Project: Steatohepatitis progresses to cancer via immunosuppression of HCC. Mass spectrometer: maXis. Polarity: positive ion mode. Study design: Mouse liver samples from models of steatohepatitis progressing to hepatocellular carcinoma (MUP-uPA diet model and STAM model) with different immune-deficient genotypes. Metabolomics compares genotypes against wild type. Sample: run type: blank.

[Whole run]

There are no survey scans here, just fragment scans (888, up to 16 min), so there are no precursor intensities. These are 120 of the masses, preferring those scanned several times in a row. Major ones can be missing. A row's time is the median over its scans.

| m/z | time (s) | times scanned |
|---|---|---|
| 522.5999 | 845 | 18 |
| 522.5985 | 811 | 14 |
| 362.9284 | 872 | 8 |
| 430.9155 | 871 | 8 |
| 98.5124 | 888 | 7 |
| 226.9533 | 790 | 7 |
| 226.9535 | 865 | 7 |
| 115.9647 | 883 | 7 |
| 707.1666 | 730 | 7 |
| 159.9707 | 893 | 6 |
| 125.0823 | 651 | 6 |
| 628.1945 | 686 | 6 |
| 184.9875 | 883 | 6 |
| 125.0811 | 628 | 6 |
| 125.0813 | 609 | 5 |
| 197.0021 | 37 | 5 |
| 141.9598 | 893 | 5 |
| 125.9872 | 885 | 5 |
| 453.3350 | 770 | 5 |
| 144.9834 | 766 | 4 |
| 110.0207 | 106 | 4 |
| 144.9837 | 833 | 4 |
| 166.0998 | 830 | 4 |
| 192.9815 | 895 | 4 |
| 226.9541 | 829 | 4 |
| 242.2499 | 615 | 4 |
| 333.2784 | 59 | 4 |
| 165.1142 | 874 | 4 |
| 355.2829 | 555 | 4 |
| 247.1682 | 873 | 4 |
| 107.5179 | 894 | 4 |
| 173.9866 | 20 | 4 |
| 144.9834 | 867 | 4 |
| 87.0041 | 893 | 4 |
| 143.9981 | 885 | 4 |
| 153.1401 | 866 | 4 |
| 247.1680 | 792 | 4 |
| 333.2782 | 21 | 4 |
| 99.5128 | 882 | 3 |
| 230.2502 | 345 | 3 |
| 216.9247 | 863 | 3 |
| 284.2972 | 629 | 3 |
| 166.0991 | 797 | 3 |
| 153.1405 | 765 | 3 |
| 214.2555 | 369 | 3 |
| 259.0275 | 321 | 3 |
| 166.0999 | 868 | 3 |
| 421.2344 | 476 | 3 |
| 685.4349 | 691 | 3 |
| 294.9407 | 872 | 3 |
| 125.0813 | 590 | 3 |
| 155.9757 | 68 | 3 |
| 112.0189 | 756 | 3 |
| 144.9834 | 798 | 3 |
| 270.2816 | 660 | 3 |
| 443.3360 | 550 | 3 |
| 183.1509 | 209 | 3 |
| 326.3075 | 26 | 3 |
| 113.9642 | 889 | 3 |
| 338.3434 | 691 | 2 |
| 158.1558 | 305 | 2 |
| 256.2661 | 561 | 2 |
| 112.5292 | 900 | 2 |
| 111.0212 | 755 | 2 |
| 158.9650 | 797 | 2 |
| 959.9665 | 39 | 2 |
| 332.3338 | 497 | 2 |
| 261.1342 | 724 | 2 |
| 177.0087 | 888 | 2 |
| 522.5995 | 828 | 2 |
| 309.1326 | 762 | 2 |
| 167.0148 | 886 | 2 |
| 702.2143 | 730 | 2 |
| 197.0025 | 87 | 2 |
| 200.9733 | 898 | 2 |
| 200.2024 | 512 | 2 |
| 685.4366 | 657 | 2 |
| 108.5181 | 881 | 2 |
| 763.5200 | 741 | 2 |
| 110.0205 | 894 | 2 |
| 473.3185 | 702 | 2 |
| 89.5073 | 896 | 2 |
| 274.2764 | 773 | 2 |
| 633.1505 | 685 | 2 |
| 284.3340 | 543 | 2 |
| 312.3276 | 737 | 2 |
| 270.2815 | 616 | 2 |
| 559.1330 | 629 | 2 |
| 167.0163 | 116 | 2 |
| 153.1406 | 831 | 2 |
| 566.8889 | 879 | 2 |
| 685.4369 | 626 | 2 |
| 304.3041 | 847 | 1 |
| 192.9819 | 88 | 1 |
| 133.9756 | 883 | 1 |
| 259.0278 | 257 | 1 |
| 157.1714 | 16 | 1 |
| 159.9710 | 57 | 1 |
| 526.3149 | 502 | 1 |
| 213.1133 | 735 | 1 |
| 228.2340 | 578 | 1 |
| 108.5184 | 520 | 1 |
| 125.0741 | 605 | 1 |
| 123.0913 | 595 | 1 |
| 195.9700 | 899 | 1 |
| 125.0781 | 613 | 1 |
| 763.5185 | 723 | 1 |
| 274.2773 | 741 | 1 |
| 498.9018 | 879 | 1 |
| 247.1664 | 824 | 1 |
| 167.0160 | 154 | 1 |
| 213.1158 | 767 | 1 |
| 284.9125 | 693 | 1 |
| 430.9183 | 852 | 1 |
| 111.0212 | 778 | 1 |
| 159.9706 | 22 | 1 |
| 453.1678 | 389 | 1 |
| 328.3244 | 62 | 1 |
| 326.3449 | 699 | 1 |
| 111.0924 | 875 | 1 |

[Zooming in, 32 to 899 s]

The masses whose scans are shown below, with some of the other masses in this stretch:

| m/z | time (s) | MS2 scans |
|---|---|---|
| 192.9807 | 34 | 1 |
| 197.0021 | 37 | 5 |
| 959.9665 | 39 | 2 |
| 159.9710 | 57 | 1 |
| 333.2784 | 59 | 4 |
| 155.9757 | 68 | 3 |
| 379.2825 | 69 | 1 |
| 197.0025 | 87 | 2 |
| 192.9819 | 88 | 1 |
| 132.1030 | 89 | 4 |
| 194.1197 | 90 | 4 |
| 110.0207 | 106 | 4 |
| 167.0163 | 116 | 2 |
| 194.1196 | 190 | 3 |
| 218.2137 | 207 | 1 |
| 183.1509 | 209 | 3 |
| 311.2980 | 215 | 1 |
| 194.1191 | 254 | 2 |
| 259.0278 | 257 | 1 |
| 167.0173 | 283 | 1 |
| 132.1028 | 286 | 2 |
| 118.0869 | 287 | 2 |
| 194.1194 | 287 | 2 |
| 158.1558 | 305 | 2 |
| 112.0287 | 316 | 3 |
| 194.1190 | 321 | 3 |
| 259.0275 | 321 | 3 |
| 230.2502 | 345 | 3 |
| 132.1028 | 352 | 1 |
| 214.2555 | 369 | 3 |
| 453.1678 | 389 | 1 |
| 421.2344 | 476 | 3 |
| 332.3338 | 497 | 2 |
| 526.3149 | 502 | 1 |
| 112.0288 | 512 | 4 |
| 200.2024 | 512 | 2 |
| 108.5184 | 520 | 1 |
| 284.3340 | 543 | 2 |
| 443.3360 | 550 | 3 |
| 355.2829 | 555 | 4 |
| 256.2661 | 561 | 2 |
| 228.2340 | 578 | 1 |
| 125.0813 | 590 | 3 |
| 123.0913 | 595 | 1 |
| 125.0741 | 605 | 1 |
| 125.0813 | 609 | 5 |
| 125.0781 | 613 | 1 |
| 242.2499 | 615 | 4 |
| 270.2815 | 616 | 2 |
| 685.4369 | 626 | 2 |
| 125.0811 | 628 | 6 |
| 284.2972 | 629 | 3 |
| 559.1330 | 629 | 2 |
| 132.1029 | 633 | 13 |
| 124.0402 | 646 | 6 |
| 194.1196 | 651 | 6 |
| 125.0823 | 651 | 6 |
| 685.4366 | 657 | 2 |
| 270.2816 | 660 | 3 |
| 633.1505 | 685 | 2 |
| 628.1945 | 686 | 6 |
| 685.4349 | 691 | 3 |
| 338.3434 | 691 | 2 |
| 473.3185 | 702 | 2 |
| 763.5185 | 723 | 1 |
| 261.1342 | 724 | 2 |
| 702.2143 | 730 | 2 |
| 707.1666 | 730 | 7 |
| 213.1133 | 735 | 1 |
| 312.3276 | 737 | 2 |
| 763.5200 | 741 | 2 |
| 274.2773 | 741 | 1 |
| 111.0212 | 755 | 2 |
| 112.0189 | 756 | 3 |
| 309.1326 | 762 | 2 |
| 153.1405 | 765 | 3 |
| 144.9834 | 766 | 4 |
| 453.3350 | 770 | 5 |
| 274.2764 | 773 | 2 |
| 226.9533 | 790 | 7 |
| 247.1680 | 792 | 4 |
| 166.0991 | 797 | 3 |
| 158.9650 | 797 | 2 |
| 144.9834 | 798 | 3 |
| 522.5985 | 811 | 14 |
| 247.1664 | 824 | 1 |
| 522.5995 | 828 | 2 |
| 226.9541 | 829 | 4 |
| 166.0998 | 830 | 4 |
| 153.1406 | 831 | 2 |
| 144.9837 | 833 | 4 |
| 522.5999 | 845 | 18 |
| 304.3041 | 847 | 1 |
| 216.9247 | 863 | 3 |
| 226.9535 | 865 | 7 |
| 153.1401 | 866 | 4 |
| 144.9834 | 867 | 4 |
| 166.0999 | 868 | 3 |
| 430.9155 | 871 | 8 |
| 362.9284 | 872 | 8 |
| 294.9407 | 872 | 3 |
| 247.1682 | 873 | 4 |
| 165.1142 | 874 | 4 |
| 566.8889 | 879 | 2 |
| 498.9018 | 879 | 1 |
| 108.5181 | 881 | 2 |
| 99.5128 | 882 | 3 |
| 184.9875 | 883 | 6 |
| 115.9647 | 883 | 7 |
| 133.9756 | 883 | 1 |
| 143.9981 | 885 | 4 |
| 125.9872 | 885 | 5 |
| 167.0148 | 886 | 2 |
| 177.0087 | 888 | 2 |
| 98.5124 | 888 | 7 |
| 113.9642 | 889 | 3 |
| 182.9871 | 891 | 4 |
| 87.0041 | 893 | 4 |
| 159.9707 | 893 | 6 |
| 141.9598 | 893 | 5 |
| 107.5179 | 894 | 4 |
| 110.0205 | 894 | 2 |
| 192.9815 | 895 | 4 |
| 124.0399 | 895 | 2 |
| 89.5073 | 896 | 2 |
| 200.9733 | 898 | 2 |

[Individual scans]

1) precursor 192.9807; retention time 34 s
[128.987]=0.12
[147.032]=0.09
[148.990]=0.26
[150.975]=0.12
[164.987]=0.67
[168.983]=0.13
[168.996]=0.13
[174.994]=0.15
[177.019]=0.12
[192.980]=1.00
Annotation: Losses from the precursor: CO to 164.987, CO2 to 148.990.

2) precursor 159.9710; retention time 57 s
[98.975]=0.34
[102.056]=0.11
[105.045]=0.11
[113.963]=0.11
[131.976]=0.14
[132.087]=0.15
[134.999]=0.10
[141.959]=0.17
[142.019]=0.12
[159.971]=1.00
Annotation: Losses from the precursor: CO to 131.976. Ion formula probably C4H2NO4S+. This scan alone may not settle the call.

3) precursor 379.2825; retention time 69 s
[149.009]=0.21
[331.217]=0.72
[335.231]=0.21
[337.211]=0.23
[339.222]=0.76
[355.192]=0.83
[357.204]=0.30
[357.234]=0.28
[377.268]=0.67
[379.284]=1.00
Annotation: No annotation.

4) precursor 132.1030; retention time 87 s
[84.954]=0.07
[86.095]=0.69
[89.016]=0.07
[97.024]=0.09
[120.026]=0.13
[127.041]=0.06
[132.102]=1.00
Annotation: Ion C6H14NO2+, likely [M+H]+ of C6H13NO2; structure open. (p = 0.94). Likely class: Carboxylic acids and derivatives.
Structure candidates for C6H13NO2 [M+H]+, most likely first:
  Leucine, CC(C)CC(N)C(=O)O (0.11)
  Isoleucine, CCC(C)C(N)C(=O)O (0.05)
  something else (0.84)

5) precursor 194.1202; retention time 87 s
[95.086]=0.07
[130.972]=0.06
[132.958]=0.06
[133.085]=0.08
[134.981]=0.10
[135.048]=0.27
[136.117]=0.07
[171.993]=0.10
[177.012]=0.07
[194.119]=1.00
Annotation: Fragments with one fitting formula: 95.086 C7H11+.

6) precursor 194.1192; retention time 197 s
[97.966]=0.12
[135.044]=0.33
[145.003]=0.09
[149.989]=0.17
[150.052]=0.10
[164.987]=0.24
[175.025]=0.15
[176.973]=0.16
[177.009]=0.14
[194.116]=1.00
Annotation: Losses from the precursor: C3H9N to 135.044. Ion formula probably C11H16NO2+. This scan alone may not settle the call.

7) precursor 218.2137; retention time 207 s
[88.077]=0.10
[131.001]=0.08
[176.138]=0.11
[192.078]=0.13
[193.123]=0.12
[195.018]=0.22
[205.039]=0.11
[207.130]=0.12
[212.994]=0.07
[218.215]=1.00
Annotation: Fragments with one fitting formula: 88.077 C4H10NO+.

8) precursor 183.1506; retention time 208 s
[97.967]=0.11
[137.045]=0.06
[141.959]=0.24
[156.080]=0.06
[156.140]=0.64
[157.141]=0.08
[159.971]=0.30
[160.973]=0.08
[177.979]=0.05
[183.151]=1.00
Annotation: Losses from the precursor: HCN to 156.140. Ion C10H19N2O+, likely [M+H]+ of C10H18N2O; structure open.

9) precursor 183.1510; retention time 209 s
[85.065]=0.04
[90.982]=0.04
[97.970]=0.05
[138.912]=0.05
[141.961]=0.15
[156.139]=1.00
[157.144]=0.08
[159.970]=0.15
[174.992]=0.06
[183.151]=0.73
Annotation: Peaks explained: 156.139 C9H18NO+, 85.065 C5H9O+. Ion C10H19N2O+, likely [M+H]+ of C10H18N2O; structure open. (p = 0.94).
Structure candidates for C10H18N2O [M+H]+, most likely first:
  2-methyl-2-(oxolan-2-ylmethylamino)butanenitrile, CCC(C)(C#N)NCC1CCCO1 (0.04)
  2-(oxolan-2-ylmethylamino)pentanenitrile, CCCC(C#N)NCC1CCCO1 (0.03)
  CN(CC1CCCO1)C(C)(C)C#N (0.03)
  something else (0.90)

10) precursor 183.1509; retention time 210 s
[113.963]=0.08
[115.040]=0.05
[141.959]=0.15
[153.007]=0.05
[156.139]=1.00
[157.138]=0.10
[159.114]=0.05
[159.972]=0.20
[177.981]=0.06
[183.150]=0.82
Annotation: Losses from the precursor: HCN to 156.139. Ion C10H19N2O+, likely [M+H]+ of C10H18N2O; structure open. This scan alone may not settle the call. (p = 0.86)

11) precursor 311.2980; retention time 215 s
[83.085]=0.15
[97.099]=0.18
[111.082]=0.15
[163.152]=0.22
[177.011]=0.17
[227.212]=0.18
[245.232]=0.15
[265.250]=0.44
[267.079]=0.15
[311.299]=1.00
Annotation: Fragments with one fitting formula: 83.085 C6H11+.

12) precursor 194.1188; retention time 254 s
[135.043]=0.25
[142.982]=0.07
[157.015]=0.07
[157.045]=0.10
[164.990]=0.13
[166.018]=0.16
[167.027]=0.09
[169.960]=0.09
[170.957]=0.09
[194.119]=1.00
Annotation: Ion formula probably C11H16NO2+. This scan alone may not settle the call.

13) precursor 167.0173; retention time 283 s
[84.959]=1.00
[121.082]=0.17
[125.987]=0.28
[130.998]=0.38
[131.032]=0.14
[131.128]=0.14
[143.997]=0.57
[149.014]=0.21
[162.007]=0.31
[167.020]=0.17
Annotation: Reads as inorganic or metal-containing ion. (p = 0.80)

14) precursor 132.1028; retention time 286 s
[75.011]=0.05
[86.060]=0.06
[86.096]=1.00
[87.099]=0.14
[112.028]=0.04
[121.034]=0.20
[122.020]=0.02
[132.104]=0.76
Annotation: Fragments with one fitting formula: 86.096 C5H12N+, 86.060 C4H8NO+. Possible markers: 86.096 (leucine or isoleucine immonium). Tentative formulas, best first: C6H14NO2+ 0.22.

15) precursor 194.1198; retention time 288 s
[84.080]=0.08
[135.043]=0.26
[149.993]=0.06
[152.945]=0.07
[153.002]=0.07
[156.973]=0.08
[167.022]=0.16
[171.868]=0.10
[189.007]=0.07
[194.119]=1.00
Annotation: Ion formula probably C11H16NO2+. This scan alone may not settle the call.

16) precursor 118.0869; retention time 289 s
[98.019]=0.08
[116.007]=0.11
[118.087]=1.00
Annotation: Composition C5H12NO2+; not identified further.

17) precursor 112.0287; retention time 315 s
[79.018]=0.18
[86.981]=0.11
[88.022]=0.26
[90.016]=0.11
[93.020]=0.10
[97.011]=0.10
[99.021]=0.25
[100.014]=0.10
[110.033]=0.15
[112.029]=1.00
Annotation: Not annotated.

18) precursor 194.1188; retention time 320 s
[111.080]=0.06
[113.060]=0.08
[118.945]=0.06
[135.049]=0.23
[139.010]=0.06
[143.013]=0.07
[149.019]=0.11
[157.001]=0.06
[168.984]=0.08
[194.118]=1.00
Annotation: Ion formula probably C11H16NO2+. This scan alone may not settle the call.

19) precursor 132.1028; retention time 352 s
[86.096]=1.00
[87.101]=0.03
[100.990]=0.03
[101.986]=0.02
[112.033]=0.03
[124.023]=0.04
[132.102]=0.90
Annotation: Ion C6H14NO2+, likely [M+H]+ of C6H13NO2; structure open. (p = 0.99).
Structure candidates for C6H13NO2 [M+H]+, most likely first:
  Leucine, CC(C)CC(N)C(=O)O (0.12)
  Isoleucine, CCC(C)C(N)C(=O)O (0.04)
  something else (0.84)

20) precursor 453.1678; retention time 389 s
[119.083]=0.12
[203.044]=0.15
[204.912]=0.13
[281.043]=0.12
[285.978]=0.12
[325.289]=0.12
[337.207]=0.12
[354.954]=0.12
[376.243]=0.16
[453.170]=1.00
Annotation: Ion formula probably C24H30KO6+. This ion alone may not settle the call. Some main peaks are unassigned, so the spectrum may be mixed.

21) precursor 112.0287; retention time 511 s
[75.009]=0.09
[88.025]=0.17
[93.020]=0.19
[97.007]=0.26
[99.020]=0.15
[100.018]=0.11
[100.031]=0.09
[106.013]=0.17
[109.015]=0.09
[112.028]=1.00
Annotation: No confident match or formula.

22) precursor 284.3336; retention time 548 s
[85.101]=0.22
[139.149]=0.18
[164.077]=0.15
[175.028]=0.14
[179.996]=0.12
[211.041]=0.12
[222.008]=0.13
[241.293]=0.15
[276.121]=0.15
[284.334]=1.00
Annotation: Fragments with one fitting formula: 85.101 C6H13+.

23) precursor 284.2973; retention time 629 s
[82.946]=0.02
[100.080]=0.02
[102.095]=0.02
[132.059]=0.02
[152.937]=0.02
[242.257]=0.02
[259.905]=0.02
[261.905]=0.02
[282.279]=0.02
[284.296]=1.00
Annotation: Ion formula probably C18H38NO+. This scan alone may not settle the call.

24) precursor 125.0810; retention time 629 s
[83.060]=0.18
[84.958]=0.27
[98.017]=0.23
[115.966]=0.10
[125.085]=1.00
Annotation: Ion formula probably C5H9N4+. This scan alone may not settle the call.

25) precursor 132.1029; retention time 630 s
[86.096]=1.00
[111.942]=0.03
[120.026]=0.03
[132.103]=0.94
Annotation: Losses from the precursor: CH2O2 to 86.096. Ion C6H14NO2+, likely [M+H]+ of C6H13NO2; structure open. This scan alone may not settle the call. (p = 0.85).
Structure candidates for C6H13NO2 [M+H]+, most likely first:
  Isoleucine, CCC(C)C(N)C(=O)O (0.27)
  Leucine, CC(C)CC(N)C(=O)O (0.04)
  something else (0.69)

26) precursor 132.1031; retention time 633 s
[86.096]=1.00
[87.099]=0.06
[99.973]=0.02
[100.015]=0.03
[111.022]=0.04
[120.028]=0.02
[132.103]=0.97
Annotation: Fragments with one fitting formula: 86.096 C5H12N+. Possible markers: 86.096 (leucine or isoleucine immonium). Tentative formulas, best first: C6H14NO2+ 0.16.

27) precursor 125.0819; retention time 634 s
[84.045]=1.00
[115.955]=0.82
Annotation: Ion formula probably C5H9N4+. This scan alone may not settle the call.

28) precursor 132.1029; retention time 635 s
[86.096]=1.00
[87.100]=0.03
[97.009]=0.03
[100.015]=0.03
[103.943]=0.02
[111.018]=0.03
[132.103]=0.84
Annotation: [M+H]+ of C6H13NO2; a weak lead is Leucine, CC(C)CC(N)C(=O)O or something close to it. (p = 0.64) Likely class: Carboxylic acids and derivatives.

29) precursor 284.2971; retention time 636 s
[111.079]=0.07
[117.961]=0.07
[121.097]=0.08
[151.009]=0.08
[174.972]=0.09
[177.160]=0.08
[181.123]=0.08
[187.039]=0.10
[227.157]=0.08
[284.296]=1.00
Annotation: Ion formula probably C18H38NO+. This scan alone may not settle the call.

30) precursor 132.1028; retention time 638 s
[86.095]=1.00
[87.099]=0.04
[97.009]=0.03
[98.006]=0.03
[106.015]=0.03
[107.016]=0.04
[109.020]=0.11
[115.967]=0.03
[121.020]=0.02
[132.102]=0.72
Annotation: [M+H]+ of C6H13NO2; a weak lead is Leucine, CC(C)CC(N)C(=O)O or something close to it. (p = 0.52)

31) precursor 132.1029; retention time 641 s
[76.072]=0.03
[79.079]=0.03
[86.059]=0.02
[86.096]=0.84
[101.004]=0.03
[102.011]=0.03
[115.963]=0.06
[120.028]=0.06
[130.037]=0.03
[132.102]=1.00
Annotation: [M+H]+ of C6H13NO2; a weak lead is Leucine, CC(C)CC(N)C(=O)O or something close to it. (p = 0.60) Likely class: Carboxylic acids and derivatives. This scan alone may not settle the call.

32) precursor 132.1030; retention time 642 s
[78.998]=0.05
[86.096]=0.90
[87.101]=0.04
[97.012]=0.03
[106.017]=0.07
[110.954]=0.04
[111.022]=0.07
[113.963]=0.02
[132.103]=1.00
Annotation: Ion C6H14NO2+, likely [M+H]+ of C6H13NO2; structure open. This scan alone may not settle the call. (p = 0.85).
Structure candidates for C6H13NO2 [M+H]+, most likely first:
  Isoleucine, CCC(C)C(N)C(=O)O (0.23)
  Leucine, CC(C)CC(N)C(=O)O (0.04)
  something else (0.73)

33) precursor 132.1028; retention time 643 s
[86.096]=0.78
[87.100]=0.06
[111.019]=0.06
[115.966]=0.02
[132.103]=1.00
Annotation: Losses from the precursor: CH2O2 to 86.096. [M+H]+ of C6H13NO2; a weak lead is Leucine, CC(C)CC(N)C(=O)O or something close to it. (p = 0.64)

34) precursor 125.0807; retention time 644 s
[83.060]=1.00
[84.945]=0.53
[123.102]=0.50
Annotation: Ion formula probably C5H9N4+. This scan alone may not settle the call.

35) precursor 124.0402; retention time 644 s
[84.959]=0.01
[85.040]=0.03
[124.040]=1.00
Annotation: Ion formula probably C6H6NO2+. This scan alone may not settle the call.

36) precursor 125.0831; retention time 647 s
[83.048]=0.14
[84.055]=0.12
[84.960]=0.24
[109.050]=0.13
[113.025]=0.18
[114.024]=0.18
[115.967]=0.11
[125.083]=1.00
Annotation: Ion formula probably C5H9N4+. This scan alone may not settle the call.

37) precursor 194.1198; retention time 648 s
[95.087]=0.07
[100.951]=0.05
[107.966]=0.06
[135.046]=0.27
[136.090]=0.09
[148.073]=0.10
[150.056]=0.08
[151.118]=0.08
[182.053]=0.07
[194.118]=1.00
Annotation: Losses from the precursor: C3H9N to 135.046. Fragments with one fitting formula: 95.087 C7H11+.

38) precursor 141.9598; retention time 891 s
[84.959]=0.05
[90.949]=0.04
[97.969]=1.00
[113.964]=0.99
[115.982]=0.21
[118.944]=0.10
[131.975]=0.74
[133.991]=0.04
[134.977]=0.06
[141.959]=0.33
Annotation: Reads as inorganic or metal-containing ion. (p = 0.80)

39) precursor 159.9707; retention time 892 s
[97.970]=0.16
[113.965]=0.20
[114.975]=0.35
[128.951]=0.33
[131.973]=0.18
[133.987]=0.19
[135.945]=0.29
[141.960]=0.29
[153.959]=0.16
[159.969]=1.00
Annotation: Losses from the precursor: H2O to 141.960, CH2O2 to 113.965. Ion formula probably C4H2NO4S+. This scan alone may not settle the call.

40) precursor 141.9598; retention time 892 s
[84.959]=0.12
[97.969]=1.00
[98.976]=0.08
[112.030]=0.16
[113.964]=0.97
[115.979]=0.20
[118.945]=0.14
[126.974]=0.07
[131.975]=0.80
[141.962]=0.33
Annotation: Reads as inorganic or metal-containing ion. (p = 0.80)

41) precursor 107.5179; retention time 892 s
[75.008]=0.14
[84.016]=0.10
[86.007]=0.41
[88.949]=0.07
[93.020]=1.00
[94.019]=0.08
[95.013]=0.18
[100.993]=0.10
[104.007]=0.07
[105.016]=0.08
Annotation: Not annotated.

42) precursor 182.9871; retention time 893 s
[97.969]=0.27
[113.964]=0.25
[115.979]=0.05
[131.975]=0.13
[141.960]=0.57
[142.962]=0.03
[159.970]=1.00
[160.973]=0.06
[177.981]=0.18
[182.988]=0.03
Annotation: Reads as inorganic or metal-containing ion. (p = 0.80)

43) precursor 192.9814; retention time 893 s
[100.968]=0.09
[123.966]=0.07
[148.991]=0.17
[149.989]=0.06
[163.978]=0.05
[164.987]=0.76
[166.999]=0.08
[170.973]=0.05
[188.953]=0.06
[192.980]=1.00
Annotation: Reads as inorganic or metal-containing ion. This scan alone may not settle the call. (p = 0.76)

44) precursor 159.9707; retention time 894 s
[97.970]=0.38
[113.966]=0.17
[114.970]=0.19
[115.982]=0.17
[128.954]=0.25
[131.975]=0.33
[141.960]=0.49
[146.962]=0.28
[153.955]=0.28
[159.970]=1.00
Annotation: Reads as inorganic or metal-containing ion. (p = 0.80)

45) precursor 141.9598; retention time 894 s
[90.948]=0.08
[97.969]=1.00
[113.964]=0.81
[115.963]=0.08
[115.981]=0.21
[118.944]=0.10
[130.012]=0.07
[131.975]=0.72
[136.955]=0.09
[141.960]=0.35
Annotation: Reads as inorganic or metal-containing ion. (p = 0.80)

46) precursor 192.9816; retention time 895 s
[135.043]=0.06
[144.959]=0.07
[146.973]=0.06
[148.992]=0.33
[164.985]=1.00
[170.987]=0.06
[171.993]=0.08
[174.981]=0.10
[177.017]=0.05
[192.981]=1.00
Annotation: Reads as inorganic or metal-containing ion. This scan alone may not settle the call. (p = 0.74)

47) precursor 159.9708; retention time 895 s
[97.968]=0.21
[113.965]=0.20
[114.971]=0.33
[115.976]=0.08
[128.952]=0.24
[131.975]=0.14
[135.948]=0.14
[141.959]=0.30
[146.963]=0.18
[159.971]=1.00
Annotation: Reads as inorganic or metal-containing ion. (p = 0.80)

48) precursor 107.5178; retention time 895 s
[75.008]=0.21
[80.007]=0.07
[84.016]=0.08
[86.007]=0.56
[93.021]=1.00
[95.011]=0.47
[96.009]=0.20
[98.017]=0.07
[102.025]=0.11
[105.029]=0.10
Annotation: Unknown.

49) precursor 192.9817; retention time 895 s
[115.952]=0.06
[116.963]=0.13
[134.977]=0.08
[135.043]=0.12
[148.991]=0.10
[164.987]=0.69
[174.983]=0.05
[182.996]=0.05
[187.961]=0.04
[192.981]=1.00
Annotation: Reads as inorganic or metal-containing ion. This scan alone may not settle the call. (p = 0.75)

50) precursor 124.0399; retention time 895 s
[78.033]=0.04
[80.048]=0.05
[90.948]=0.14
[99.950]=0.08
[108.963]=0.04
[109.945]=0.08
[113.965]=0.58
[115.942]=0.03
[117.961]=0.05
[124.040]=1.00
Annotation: Reads as inorganic or metal-containing ion. This scan alone may not settle the call. (p = 0.78)

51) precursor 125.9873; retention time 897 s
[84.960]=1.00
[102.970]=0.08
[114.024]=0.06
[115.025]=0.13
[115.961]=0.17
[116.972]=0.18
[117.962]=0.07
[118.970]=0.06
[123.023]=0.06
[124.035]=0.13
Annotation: Reads as inorganic or metal-containing ion. (p = 0.80)

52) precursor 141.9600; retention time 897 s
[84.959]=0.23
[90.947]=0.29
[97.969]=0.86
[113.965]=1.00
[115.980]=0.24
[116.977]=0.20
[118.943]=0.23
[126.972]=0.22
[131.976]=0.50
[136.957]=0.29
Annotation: Reads as inorganic or metal-containing ion. (p = 0.80)

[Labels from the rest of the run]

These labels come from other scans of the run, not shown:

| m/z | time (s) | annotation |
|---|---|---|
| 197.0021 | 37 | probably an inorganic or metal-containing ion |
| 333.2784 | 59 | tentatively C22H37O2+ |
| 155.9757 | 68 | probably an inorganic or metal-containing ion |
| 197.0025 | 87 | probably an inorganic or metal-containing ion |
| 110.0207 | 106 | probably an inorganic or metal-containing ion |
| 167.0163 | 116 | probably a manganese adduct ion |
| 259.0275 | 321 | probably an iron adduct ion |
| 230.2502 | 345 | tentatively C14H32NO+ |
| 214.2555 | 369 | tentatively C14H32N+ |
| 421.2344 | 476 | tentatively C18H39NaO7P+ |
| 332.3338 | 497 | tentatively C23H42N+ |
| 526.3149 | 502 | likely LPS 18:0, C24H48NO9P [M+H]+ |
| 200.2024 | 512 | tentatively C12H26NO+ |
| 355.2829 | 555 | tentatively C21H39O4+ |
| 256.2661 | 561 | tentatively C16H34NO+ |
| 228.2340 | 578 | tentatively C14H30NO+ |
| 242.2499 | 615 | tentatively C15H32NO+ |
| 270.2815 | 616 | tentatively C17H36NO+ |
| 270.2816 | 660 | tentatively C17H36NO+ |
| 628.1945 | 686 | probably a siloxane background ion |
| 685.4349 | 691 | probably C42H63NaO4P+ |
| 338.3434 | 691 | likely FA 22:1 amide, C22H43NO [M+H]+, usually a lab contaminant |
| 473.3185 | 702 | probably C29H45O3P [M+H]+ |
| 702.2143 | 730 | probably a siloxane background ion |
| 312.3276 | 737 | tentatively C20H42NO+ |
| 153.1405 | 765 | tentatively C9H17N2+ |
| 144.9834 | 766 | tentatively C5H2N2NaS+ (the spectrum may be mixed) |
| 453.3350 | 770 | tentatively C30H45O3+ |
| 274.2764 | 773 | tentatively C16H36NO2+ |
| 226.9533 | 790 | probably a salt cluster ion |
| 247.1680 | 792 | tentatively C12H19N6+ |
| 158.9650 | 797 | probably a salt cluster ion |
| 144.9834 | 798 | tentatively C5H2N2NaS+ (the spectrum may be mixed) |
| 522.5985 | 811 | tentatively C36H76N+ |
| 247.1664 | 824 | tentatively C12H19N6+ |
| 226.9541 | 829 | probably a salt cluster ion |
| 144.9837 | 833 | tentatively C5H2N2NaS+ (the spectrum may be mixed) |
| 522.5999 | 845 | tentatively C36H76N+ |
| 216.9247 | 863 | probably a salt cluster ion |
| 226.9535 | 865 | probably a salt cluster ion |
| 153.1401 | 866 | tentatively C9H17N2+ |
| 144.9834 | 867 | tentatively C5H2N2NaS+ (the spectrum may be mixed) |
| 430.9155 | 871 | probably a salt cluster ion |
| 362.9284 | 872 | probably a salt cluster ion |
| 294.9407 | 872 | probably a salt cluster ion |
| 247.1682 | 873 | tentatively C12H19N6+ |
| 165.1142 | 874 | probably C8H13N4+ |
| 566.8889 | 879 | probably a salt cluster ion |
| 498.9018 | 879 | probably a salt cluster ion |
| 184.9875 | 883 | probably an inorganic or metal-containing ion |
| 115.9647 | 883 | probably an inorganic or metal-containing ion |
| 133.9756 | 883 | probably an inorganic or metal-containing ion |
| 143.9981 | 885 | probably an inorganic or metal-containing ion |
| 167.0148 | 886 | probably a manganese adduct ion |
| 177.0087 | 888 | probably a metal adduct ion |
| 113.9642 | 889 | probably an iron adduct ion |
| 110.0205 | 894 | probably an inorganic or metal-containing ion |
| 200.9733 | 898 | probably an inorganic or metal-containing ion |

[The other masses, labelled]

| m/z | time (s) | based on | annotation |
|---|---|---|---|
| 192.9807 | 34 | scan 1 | unlabelled |
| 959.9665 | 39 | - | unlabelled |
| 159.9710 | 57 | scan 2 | tentatively C4H2NO4S+ |
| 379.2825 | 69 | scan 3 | unlabelled |
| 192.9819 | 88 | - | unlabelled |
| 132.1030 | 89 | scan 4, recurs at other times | probably C6H13NO2 [M+H]+ (perhaps background, or a peak's tail) |
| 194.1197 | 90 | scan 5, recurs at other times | unlabelled (perhaps background, or a peak's tail) |
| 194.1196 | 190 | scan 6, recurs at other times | tentatively C11H16NO2+ (perhaps background, or a peak's tail) |
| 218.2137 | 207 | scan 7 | unlabelled |
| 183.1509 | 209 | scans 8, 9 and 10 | probably C10H18N2O [M+H]+ |
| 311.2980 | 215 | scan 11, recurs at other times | unlabelled (perhaps background, or a peak's tail) |
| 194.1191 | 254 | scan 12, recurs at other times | tentatively C11H16NO2+ (perhaps background, or a peak's tail) |
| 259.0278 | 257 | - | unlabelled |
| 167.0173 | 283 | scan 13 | probably an inorganic or metal-containing ion |
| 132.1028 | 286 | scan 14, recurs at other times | unlabelled (perhaps background, or a peak's tail) |
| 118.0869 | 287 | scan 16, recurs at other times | probably C5H12NO2+ (perhaps background, or a peak's tail) |
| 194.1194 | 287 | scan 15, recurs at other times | tentatively C11H16NO2+ (perhaps background, or a peak's tail) |
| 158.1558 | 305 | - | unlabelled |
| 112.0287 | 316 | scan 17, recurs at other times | unlabelled (perhaps background, or a peak's tail) |
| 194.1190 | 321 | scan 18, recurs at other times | tentatively C11H16NO2+ (perhaps background, or a peak's tail) |
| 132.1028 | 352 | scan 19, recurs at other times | probably C6H13NO2 [M+H]+ (perhaps background, or a peak's tail) |
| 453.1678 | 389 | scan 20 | tentatively C24H30KO6+ (the spectrum may be mixed) |
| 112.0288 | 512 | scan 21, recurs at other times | unlabelled (perhaps background, or a peak's tail) |
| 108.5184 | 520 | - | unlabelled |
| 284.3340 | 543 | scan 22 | unlabelled |
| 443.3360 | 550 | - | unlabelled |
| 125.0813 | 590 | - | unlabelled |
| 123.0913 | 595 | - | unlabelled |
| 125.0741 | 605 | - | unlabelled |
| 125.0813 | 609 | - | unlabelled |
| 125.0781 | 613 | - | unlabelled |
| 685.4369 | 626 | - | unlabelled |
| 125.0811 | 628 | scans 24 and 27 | tentatively C5H9N4+ |
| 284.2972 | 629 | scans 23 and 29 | tentatively C18H38NO+ |
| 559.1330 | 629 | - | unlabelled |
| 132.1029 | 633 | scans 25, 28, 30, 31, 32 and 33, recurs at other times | tentatively Leucine or an isomer, C6H13NO2 [M+H]+ (perhaps background, or a peak's tail) |
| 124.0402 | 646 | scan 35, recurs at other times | tentatively C6H6NO2+ (perhaps background, or a peak's tail) |
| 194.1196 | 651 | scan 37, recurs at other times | unlabelled (perhaps background, or a peak's tail) |
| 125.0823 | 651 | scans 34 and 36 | tentatively C5H9N4+ |
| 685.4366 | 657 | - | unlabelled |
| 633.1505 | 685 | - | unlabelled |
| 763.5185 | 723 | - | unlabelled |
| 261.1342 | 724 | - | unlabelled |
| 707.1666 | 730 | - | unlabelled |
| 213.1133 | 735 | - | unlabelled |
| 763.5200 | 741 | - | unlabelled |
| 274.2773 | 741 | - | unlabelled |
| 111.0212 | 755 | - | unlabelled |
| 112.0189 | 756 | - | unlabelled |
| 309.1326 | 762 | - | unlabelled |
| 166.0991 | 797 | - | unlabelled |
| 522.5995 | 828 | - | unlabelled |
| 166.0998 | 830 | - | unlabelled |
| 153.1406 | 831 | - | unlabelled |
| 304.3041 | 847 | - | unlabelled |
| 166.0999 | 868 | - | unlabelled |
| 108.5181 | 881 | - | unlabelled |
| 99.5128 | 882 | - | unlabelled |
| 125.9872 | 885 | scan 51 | probably an inorganic or metal-containing ion |
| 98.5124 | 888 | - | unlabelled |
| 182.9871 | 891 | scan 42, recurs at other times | probably an inorganic or metal-containing ion (perhaps background, or a peak's tail) |
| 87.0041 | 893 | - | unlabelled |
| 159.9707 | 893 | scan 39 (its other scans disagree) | tentatively C4H2NO4S+ |
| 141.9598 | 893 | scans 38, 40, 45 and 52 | probably an inorganic or metal-containing ion |
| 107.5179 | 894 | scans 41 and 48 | unlabelled |
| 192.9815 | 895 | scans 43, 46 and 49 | probably an inorganic or metal-containing ion |
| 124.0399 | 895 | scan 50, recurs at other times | probably an inorganic or metal-containing ion (perhaps background, or a peak's tail) |
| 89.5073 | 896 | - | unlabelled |